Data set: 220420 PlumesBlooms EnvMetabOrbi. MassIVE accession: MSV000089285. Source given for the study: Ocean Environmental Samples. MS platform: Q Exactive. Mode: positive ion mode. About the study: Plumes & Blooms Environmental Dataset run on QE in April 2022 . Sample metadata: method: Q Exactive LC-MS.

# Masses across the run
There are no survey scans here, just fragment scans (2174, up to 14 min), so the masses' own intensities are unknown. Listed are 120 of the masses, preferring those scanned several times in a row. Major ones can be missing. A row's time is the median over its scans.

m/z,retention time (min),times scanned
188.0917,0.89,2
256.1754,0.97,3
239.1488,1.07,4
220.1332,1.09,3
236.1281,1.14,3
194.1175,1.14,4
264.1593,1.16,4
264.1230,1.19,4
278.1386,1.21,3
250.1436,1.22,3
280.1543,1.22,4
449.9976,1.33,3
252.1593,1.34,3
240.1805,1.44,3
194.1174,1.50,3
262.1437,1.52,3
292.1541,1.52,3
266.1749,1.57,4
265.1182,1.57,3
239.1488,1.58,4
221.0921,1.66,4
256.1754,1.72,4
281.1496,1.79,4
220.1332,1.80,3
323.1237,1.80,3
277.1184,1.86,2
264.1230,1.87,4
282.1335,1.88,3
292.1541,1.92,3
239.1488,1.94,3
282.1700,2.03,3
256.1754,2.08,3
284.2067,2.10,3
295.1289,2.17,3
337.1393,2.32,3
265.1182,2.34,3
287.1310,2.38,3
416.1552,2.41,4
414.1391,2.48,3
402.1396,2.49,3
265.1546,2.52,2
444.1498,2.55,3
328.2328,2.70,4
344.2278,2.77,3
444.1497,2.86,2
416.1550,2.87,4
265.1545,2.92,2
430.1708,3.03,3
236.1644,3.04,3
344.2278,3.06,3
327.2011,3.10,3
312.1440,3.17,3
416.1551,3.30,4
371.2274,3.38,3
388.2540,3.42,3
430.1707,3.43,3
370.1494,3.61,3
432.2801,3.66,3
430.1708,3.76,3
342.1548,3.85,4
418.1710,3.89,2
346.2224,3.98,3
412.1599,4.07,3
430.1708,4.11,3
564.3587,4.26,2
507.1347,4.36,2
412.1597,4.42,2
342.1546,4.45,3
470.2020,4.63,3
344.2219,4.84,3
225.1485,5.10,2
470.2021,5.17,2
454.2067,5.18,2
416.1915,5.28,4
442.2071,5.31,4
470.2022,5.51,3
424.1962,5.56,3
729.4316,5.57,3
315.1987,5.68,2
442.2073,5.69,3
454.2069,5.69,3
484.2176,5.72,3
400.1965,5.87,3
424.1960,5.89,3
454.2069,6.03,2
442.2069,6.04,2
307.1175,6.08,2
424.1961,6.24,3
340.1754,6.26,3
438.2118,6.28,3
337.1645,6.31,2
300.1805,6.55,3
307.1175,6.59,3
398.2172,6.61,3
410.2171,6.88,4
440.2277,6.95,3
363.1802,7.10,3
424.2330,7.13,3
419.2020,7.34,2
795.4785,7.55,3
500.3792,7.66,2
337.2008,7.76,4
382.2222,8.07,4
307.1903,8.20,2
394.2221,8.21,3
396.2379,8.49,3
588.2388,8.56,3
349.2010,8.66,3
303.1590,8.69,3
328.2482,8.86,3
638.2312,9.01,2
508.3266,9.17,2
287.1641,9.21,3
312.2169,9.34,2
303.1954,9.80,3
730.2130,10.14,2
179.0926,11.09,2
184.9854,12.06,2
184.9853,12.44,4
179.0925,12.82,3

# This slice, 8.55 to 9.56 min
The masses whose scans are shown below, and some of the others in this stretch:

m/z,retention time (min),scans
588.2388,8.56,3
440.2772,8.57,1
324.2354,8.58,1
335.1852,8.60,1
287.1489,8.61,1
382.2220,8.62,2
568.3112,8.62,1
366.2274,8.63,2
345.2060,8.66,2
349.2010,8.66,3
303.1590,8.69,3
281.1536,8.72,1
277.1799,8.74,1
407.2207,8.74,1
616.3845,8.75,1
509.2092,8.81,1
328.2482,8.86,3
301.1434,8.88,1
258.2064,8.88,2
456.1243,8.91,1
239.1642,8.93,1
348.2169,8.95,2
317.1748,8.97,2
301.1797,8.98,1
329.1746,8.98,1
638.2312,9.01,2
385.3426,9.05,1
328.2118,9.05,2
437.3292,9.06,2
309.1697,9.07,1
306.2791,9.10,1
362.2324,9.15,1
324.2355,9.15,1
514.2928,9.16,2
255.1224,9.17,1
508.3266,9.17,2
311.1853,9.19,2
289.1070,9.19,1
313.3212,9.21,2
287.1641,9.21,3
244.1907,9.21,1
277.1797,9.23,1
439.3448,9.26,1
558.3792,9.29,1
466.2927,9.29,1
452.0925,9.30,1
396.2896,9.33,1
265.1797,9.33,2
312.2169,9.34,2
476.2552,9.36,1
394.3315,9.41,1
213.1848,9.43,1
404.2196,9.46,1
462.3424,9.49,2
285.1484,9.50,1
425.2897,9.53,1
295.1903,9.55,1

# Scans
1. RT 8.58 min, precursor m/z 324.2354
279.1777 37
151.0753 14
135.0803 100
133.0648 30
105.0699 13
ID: Tentative composition C19H34NOS+. Estimated probability 0.53.
Annotated peaks:
  105.0699: C8H9+
  133.0648: C9H9O+
  135.0803: C9H11O+
  279.1777: C17H27OS+

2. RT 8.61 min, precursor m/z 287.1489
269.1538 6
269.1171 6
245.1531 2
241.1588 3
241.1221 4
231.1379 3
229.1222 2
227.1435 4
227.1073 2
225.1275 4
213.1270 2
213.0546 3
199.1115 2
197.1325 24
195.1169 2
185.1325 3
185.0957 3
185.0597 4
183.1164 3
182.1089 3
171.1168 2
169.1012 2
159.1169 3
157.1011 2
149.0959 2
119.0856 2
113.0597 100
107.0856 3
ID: [M+H]+ of C14H22O6; best candidate, uncertain: C=C(C)C(=O)OCCOCCOCCOC(=O)C(=C)C. Estimated probability 0.51.
Annotated peaks:
  113.0597: C6H9O2+
  185.0597: C12H9O2+
Ranked candidates for C14H22O6 [M+H]+:
  C=C(C)C(=O)OCCOCCOCCOC(=O)C(=C)C: 51%
  something else: 49%

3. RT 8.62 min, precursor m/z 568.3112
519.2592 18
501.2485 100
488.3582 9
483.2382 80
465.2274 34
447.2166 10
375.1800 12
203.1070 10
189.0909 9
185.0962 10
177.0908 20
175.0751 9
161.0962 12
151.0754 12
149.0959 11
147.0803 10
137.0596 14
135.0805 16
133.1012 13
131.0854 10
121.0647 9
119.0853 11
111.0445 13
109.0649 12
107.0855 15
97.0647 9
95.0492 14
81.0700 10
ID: Likely formula C29H42O10 ([M+NH4]+, ion C29H46NO10+). Estimated probability 0.95.
Annotated peaks:
  81.0700: C6H9+
  95.0492: C6H7O+
  97.0647: C6H9O+
  107.0855: C8H11+
  109.0649: C7H9O+
  111.0445: C6H7O2+
  119.0853: C9H11+
  121.0647: C8H9O+
  131.0854: C10H11+
  135.0805: C9H11O+
  137.0596: C8H9O2+
  147.0803: C10H11O+
  149.0959: C10H13O+
  151.0754: C9H11O2+
  161.0962: C11H13O+
  175.0751: C11H11O2+
  177.0908: C11H13O2+
  185.0962: C13H13O+
  189.0909: C12H13O2+
  203.1070: C13H15O2+
  375.1800: C21H27O6+
  465.2274: C28H33O6+
  483.2382: C28H35O7+
  501.2485: C28H37O8+
  519.2592: C28H39O9+

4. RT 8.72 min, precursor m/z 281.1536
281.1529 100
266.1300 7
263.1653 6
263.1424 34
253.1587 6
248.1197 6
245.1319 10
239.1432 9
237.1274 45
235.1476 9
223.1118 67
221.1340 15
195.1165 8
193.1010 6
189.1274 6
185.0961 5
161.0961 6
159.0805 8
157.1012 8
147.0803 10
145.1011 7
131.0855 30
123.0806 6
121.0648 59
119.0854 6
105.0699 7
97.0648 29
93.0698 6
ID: Ion formula C19H21O2+; adduct and structure open. Estimated probability 1.00.
Annotated peaks:
  93.0698: C7H9+
  97.0648: C6H9O+
  105.0699: C8H9+
  119.0854: C9H11+
  121.0648: C8H9O+
  123.0806: C8H11O+
  131.0855: C10H11+
  147.0803: C10H11O+
  157.1012: C12H13+
  159.0805: C11H11O+
  161.0961: C11H13O+
  185.0961: C13H13O+
  189.1274: C13H17O+
  193.1010: C15H13+
  195.1165: C15H15+
  223.1118: C16H15O+
  235.1476: C18H19+
  237.1274: C17H17O+
  239.1432: C17H19O+
  245.1319: C19H17+
  253.1587: C18H21O+
  263.1424: C19H19O+
  266.1300: C18H18O2+•
  281.1529: C19H21O2+ precursor

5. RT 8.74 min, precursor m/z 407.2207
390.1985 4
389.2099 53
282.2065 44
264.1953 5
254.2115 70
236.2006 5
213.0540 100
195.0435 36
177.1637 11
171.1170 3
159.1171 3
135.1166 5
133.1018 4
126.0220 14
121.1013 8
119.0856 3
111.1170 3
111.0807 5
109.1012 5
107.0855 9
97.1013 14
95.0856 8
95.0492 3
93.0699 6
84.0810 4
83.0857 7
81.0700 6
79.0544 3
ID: Tentative composition C18H35N2O6S+. Estimated probability 0.79.
Annotated peaks:
  81.0700: C6H9+
  83.0857: C6H11+
  93.0699: C7H9+
  95.0856: C7H11+
  97.1013: C7H13+
  107.0855: C8H11+
  109.1012: C8H13+
  111.0807: C7H11O+
  121.1013: C9H13+
  126.0220: C2H8NO3S+
  135.1166: C10H15+
  177.1637: C13H21+
  236.2006: C15H26NO+
  254.2115: C15H28NO2+
  264.1953: C16H26NO2+
  282.2065: C16H28NO3+
  389.2099: C18H33N2O5S+

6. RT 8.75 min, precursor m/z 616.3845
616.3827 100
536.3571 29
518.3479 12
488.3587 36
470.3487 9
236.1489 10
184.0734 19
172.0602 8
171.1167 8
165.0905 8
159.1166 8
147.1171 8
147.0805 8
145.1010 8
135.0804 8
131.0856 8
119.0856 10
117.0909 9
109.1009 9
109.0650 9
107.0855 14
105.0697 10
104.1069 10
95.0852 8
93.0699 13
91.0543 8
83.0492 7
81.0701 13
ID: Tentative formulas, best first: C35H54NO8+ 0.80. If C35H54NO8+: fragments: 536.3571 C30H50NO7+, 518.3479 C30H48NO6+, 470.3487 C26H48NO6+, 236.1489 C10H22NO5+, 172.0602 C7H10NO4+, 171.1167 C13H15+, 165.0905 C10H13O2+, 159.1166 C12H15+, 147.1171 C11H15+, 147.0805 C10H11O+, 135.0804 C9H11O+, 131.0856 C10H11+, 119.0856 C9H11+, 117.0909 C6H13O2+, 109.1009 C8H13+, 109.0650 C7H9O+, 107.0855 C8H11+, 105.0697 C8H9+, 104.1069 C5H14NO+, 95.0852 C7H11+, 93.0699 C7H9+, 91.0543 C7H7+, 83.0492 C5H7O+, 81.0701 C6H9+.

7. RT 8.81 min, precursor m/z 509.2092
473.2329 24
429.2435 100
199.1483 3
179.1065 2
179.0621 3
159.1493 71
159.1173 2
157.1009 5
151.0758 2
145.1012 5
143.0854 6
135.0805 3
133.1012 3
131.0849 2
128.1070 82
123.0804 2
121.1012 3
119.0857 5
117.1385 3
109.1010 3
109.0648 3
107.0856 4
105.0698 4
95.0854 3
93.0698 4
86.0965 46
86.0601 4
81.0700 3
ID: Mass differences fit HCl to 473.2329, HPO3 to 429.2435. By mass alone: 159.1493 C8H19N2O+, 143.0854 C11H11+, 128.1070 C7H14NO+, 119.0857 C9H11+, 86.0965 C5H12N+.

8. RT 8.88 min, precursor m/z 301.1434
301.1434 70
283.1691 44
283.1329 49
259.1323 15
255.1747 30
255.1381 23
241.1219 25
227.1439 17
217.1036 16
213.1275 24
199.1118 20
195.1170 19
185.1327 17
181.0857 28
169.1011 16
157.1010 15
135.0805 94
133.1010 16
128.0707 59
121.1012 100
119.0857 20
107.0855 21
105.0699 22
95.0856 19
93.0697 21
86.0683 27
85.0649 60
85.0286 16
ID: Ion formula C18H21O4+; adduct and structure open. Estimated probability 0.92.
Annotated peaks:
  85.0286: C4H5O2+
  85.0649: C5H9O+
  93.0697: C7H9+
  95.0856: C7H11+
  105.0699: C8H9+
  107.0855: C8H11+
  119.0857: C9H11+
  121.1012: C9H13+
  135.0805: C9H11O+
  157.1010: C12H13+
  169.1011: C13H13+
  181.0857: C10H13O3+
  185.1327: C14H17+
  195.1170: C15H15+
  199.1118: C14H15O+
  213.1275: C15H17O+
  227.1439: C16H19O+
  241.1219: C16H17O2+
  255.1381: C17H19O2+
  259.1323: C16H19O3+
  283.1329: C18H19O3+
  301.1434: C18H21O4+ precursor

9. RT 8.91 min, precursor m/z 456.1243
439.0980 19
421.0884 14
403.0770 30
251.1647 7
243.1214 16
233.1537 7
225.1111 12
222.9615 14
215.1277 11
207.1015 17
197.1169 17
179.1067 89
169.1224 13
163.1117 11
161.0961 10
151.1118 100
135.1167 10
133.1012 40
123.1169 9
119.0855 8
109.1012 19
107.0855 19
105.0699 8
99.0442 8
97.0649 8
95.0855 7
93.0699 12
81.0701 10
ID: Formula C18H21N3O11 ([M+H]+), rings plus double bonds: 10. No structure assigned.
Annotated peaks:
  81.0701: C6H9+
  93.0699: C7H9+
  95.0855: C7H11+
  97.0649: C6H9O+
  99.0442: C5H7O2+
  105.0699: C8H9+
  107.0855: C8H11+
  109.1012: C8H13+
  119.0855: C9H11+
  123.1169: C9H15+
  135.1167: C10H15+
  151.1118: C10H15O+
  161.0961: C11H13O+
  163.1117: C11H15O+
  169.1224: C10H17O2+
  179.1067: C11H15O2+
  197.1169: C11H17O3+
  207.1015: C12H15O3+
  225.1111: C10H15N3O3+•
  233.1537: C15H21O2+
  243.1214: C10H17N3O4+•
  403.0770: C18H15N2O9+
  421.0884: C18H17N2O10+
  439.0980: C18H19N2O11+

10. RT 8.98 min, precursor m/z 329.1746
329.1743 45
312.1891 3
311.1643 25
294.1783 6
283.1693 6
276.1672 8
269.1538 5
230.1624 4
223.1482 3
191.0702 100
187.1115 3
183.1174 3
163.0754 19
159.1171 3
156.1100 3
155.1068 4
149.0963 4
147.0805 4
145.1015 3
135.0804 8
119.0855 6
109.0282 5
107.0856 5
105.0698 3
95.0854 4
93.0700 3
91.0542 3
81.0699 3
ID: Ion formula C20H25O4+; adduct and structure open. Estimated probability 1.00.
Annotated peaks:
  107.0856: C8H11+
  109.0282: C6H5O2+
  119.0855: C9H11+
  135.0804: C9H11O+
  155.1068: C9H15O2+
  163.0754: C10H11O2+
  191.0702: C11H11O3+
  269.1538: C18H21O2+
  283.1693: C19H23O2+
  311.1643: C20H23O3+
  329.1743: C20H25O4+ precursor

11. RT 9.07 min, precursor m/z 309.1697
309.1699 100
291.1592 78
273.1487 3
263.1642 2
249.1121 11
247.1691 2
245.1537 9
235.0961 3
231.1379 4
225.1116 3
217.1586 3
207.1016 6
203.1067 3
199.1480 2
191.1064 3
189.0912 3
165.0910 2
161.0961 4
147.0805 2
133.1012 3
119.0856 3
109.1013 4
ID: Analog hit: 9a-hydroxy-3,4a,5-trimethyl-5,6,7,8,8a,9-hexahydro-4H-benzo[f][1]benzofuran-2-one | CC1=C2CC3(C)C(C)CCCC3CC2(O)OC1=O | [M+H]+ | delta +58.0055 | +C2H2O2. So [M+H]+ of C17H24O5. The formula is firmer than the structure.
Annotated peaks:
  109.1013: C8H13+
  119.0856: C9H11+
  147.0805: C10H11O+
  165.0910: C10H13O2+
  189.0912: C12H13O2+
  191.1064: C12H15O2+
  203.1067: C13H15O2+
  207.1016: C12H15O3+
  235.0961: C13H15O4+
  245.1537: C16H21O2+
  247.1691: C16H23O2+
  249.1121: C14H17O4+
  263.1642: C16H23O3+
  273.1487: C17H21O3+
  291.1592: C17H23O4+
  309.1699: C17H25O5+ precursor

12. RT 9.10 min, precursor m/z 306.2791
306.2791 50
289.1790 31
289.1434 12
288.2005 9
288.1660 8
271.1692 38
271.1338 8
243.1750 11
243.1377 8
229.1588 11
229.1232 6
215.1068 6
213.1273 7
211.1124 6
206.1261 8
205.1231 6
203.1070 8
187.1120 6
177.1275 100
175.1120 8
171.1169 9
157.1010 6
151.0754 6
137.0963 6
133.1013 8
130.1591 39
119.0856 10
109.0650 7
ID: Ion formula C20H36NO+; adduct and structure open. Estimated probability 0.95.
Annotated peaks:
  109.0650: C7H9O+
  119.0856: C9H11+
  130.1591: C8H20N+
  137.0963: C9H13O+
  157.1010: C12H13+
  177.1275: C12H17O+
  306.2791: C20H36NO+ precursor

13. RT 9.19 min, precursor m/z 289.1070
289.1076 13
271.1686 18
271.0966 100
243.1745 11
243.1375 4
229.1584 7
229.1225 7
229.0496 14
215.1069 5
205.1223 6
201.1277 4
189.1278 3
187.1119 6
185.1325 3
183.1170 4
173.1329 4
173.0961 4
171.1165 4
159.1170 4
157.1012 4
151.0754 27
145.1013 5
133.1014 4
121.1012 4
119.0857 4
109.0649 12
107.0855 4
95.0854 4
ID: Ion formula C16H17O5+; adduct and structure open. Estimated probability 0.99.
Annotated peaks:
  95.0854: C7H11+
  107.0855: C8H11+
  109.0649: C7H9O+
  119.0857: C9H11+
  121.1012: C9H13+
  151.0754: C9H11O2+
  159.1170: C12H15+
  171.1165: C13H15+
  187.1119: C13H15O+
  205.1223: C13H17O2+
  215.1069: C14H15O2+
  229.0496: C13H9O4+
  271.0966: C16H15O4+
  289.1076: C16H17O5+ precursor

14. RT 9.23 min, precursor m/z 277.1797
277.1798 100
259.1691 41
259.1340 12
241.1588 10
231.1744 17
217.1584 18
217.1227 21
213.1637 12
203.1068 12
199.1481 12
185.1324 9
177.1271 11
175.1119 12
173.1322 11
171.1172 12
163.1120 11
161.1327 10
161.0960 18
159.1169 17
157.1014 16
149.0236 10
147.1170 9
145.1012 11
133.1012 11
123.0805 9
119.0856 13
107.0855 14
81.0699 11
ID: Level 3: related to the [M+H]+ ion of parthenolide, C=C1C(=O)OC2C1CCC(C)=CCCC1(C)OC21, with +C2H4 (+28.0313 Da). Likely C17H24O3, observed as [M+H]+. The scaffold is a hypothesis.
Annotated peaks:
  81.0699: C6H9+
  107.0855: C8H11+
  119.0856: C9H11+
  123.0805: C8H11O+
  147.1170: C11H15+
  157.1014: C12H13+
  159.1169: C12H15+
  161.0960: C11H13O+
  161.1327: C12H17+
  171.1172: C13H15+
  173.1322: C13H17+
  175.1119: C12H15O+
  185.1324: C14H17+
  199.1481: C15H19+
  203.1068: C13H15O2+
  213.1637: C16H21+
  217.1227: C14H17O2+
  217.1584: C15H21O+
  231.1744: C16H23O+
  241.1588: C17H21O+
  259.1691: C17H23O2+
  277.1798: C17H25O3+ precursor

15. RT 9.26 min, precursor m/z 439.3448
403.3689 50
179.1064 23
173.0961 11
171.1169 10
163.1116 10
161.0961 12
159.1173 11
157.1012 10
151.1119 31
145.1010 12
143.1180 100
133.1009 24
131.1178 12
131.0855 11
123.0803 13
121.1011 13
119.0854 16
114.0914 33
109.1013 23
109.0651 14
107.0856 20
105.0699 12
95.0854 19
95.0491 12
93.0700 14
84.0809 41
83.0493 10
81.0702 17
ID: Mass differences fit HCl to 403.3689. By mass alone: 171.1169 C13H15+, 163.1116 C11H15O+, 159.1173 C12H15+, 157.1012 C12H13+, 151.1119 C10H15O+, 143.1180 C7H15N2O+, 131.1178 C6H15N2O+, 131.0855 C10H11+, 123.0803 C8H11O+, 121.1011 C9H13+, 119.0854 C9H11+, 114.0914 C6H12NO+, 109.1013 C8H13+, 109.0651 C7H9O+, 107.0856 C8H11+, 105.0699 C8H9+, 95.0854 C7H11+, 95.0491 C6H7O+, 93.0700 C7H9+, 84.0809 C5H10N+, 83.0493 C5H7O+, 81.0702 C6H9+.

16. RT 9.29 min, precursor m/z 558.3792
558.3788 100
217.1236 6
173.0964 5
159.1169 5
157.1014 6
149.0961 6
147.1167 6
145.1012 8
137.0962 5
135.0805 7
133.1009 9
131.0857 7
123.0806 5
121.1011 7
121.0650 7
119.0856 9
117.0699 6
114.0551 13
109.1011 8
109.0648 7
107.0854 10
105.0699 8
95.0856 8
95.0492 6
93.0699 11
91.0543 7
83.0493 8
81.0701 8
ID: Tentative composition C33H52NO6+. Estimated probability 0.66.
Annotated peaks:
  81.0701: C6H9+
  83.0493: C5H7O+
  91.0543: C7H7+
  93.0699: C7H9+
  95.0492: C6H7O+
  95.0856: C7H11+
  105.0699: C8H9+
  107.0854: C8H11+
  109.0648: C7H9O+
  109.1011: C8H13+
  114.0551: C5H8NO2+
  117.0699: C9H9+
  119.0856: C9H11+
  121.0650: C8H9O+
  121.1011: C9H13+
  123.0806: C8H11O+
  131.0857: C10H11+
  135.0805: C9H11O+
  137.0962: C9H13O+
  147.1167: C11H15+
  149.0961: C10H13O+
  157.1014: C12H13+
  159.1169: C12H15+
  173.0964: C12H13O+
  558.3788: C33H52NO6+ precursor

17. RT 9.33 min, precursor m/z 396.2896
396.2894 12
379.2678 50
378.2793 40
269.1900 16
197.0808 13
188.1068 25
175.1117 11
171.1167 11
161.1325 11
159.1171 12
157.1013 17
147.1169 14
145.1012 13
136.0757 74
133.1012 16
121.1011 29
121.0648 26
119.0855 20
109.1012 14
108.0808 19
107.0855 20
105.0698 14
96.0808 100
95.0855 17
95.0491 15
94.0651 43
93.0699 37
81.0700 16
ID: Ion formula C26H38NO2+; adduct and structure open. Estimated probability 0.99.
Annotated peaks:
  81.0700: C6H9+
  93.0699: C7H9+
  94.0651: C6H8N+
  95.0491: C6H7O+
  95.0855: C7H11+
  96.0808: C6H10N+
  105.0698: C8H9+
  107.0855: C8H11+
  108.0808: C7H10N+
  109.1012: C8H13+
  119.0855: C9H11+
  121.0648: C8H9O+
  121.1011: C9H13+
  136.0757: C8H10NO+
  147.1169: C11H15+
  157.1013: C12H13+
  159.1171: C12H15+
  161.1325: C12H17+
  171.1167: C13H15+
  175.1117: C12H15O+
  188.1068: C12H14NO+
  269.1900: C19H25O+
  378.2793: C26H36NO+
  396.2894: C26H38NO2+ precursor

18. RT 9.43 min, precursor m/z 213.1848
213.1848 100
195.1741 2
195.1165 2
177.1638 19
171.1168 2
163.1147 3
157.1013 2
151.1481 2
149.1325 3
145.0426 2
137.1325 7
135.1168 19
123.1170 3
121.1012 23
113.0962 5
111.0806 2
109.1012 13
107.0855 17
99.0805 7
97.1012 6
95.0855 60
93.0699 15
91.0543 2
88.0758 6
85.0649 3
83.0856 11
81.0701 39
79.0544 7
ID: Likely formula C13H24O2 ([M+H]+, ion C13H25O2+). Estimated probability 0.91.
Annotated peaks:
  79.0544: C6H7+
  81.0701: C6H9+
  83.0856: C6H11+
  85.0649: C5H9O+
  93.0699: C7H9+
  95.0855: C7H11+
  97.1012: C7H13+
  99.0805: C6H11O+
  107.0855: C8H11+
  109.1012: C8H13+
  113.0962: C7H13O+
  123.1170: C9H15+
  135.1168: C10H15+
  137.1325: C10H17+
  149.1325: C11H17+
  177.1638: C13H21+
  213.1848: C13H25O2+ precursor

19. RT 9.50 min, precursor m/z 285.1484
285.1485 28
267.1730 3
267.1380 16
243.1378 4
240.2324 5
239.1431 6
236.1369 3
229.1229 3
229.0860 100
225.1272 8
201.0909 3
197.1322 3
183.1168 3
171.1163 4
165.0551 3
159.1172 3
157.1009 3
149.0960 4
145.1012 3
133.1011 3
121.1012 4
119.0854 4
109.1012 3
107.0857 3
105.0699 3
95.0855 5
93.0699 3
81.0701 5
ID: Ion formula C18H21O3+; adduct and structure open. Estimated probability 1.00.
Annotated peaks:
  81.0701: C6H9+
  95.0855: C7H11+
  119.0854: C9H11+
  149.0960: C10H13O+
  225.1272: C16H17O+
  229.0860: C14H13O3+
  239.1431: C17H19O+
  267.1380: C18H19O2+
  285.1485: C18H21O3+ precursor

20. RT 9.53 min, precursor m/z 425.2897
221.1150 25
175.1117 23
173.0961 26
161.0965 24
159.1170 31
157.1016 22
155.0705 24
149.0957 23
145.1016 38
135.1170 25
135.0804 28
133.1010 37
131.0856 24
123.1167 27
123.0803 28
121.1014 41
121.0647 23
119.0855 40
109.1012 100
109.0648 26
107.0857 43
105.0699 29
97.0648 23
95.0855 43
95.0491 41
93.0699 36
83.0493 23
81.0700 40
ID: Tentative composition C24H41O6+. The call may need more than this one scan. Estimated probability 0.65.
Annotated peaks:
  81.0700: C6H9+
  83.0493: C5H7O+
  93.0699: C7H9+
  95.0491: C6H7O+
  95.0855: C7H11+
  97.0648: C6H9O+
  105.0699: C8H9+
  107.0857: C8H11+
  109.0648: C7H9O+
  109.1012: C8H13+
  119.0855: C9H11+
  121.0647: C8H9O+
  121.1014: C9H13+
  123.0803: C8H11O+
  123.1167: C9H15+
  131.0856: C10H11+
  135.0804: C9H11O+
  135.1170: C10H15+
  149.0957: C10H13O+
  155.0705: C8H11O3+
  157.1016: C12H13+
  159.1170: C12H15+
  161.0965: C11H13O+
  173.0961: C12H13O+
  175.1117: C12H15O+

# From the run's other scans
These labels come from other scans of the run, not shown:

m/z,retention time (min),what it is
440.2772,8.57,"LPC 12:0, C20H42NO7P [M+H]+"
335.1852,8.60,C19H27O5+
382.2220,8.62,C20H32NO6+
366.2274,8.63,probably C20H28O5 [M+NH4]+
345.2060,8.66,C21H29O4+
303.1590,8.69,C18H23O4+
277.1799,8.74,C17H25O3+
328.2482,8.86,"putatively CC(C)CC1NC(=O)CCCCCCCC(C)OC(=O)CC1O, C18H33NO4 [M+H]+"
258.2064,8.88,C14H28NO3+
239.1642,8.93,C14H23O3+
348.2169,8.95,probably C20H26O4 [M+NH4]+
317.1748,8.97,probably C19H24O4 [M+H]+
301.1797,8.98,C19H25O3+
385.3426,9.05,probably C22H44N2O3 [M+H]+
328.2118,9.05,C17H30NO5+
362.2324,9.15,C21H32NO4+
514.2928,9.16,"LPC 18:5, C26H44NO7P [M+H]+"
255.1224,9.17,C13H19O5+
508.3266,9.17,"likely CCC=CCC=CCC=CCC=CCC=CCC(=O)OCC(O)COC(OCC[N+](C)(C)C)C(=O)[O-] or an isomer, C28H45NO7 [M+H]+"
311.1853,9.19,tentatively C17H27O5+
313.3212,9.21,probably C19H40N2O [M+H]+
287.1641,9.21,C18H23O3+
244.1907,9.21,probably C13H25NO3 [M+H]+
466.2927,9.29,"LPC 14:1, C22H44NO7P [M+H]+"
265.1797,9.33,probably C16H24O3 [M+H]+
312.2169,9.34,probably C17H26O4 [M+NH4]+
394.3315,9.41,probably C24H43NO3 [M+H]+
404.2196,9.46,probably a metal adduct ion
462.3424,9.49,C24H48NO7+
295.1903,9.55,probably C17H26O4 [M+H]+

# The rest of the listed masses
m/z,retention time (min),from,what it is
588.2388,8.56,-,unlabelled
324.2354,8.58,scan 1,tentatively C19H34NOS+
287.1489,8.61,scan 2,"tentatively C=C(C)C(=O)OCCOCCOCCOC(=O)C(=C)C, C14H22O6 [M+H]+, usually a lab contaminant"
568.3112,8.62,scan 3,probably C29H42O10 [M+NH4]+
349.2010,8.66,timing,probably [M+H]+ of the molecule that gives 366.2274 (C20H28O5)
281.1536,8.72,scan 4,C19H21O2+
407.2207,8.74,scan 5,tentatively C18H35N2O6S+
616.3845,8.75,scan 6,unlabelled
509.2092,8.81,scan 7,unlabelled
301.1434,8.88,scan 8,C18H21O4+
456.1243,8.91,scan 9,probably C18H21N3O11 [M+H]+
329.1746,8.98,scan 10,C20H25O4+
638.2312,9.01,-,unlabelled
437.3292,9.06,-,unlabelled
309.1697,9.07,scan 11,probably C17H24O5 [M+H]+
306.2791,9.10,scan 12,C20H36NO+
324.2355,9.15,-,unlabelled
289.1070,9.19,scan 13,C16H17O5+
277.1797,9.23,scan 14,probably C17H24O3 [M+H]+
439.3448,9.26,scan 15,unlabelled
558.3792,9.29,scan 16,tentatively C33H52NO6+
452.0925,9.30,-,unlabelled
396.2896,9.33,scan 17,C26H38NO2+
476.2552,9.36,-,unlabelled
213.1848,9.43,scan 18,probably C13H24O2 [M+H]+
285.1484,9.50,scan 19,C18H21O3+
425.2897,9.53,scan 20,tentatively C24H41O6+

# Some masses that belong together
- At 8.63 min, 2 masses probably come from one molecule, C20H28O5: 366.2274 [M+NH4]+ and 349.2010 [M+H]+.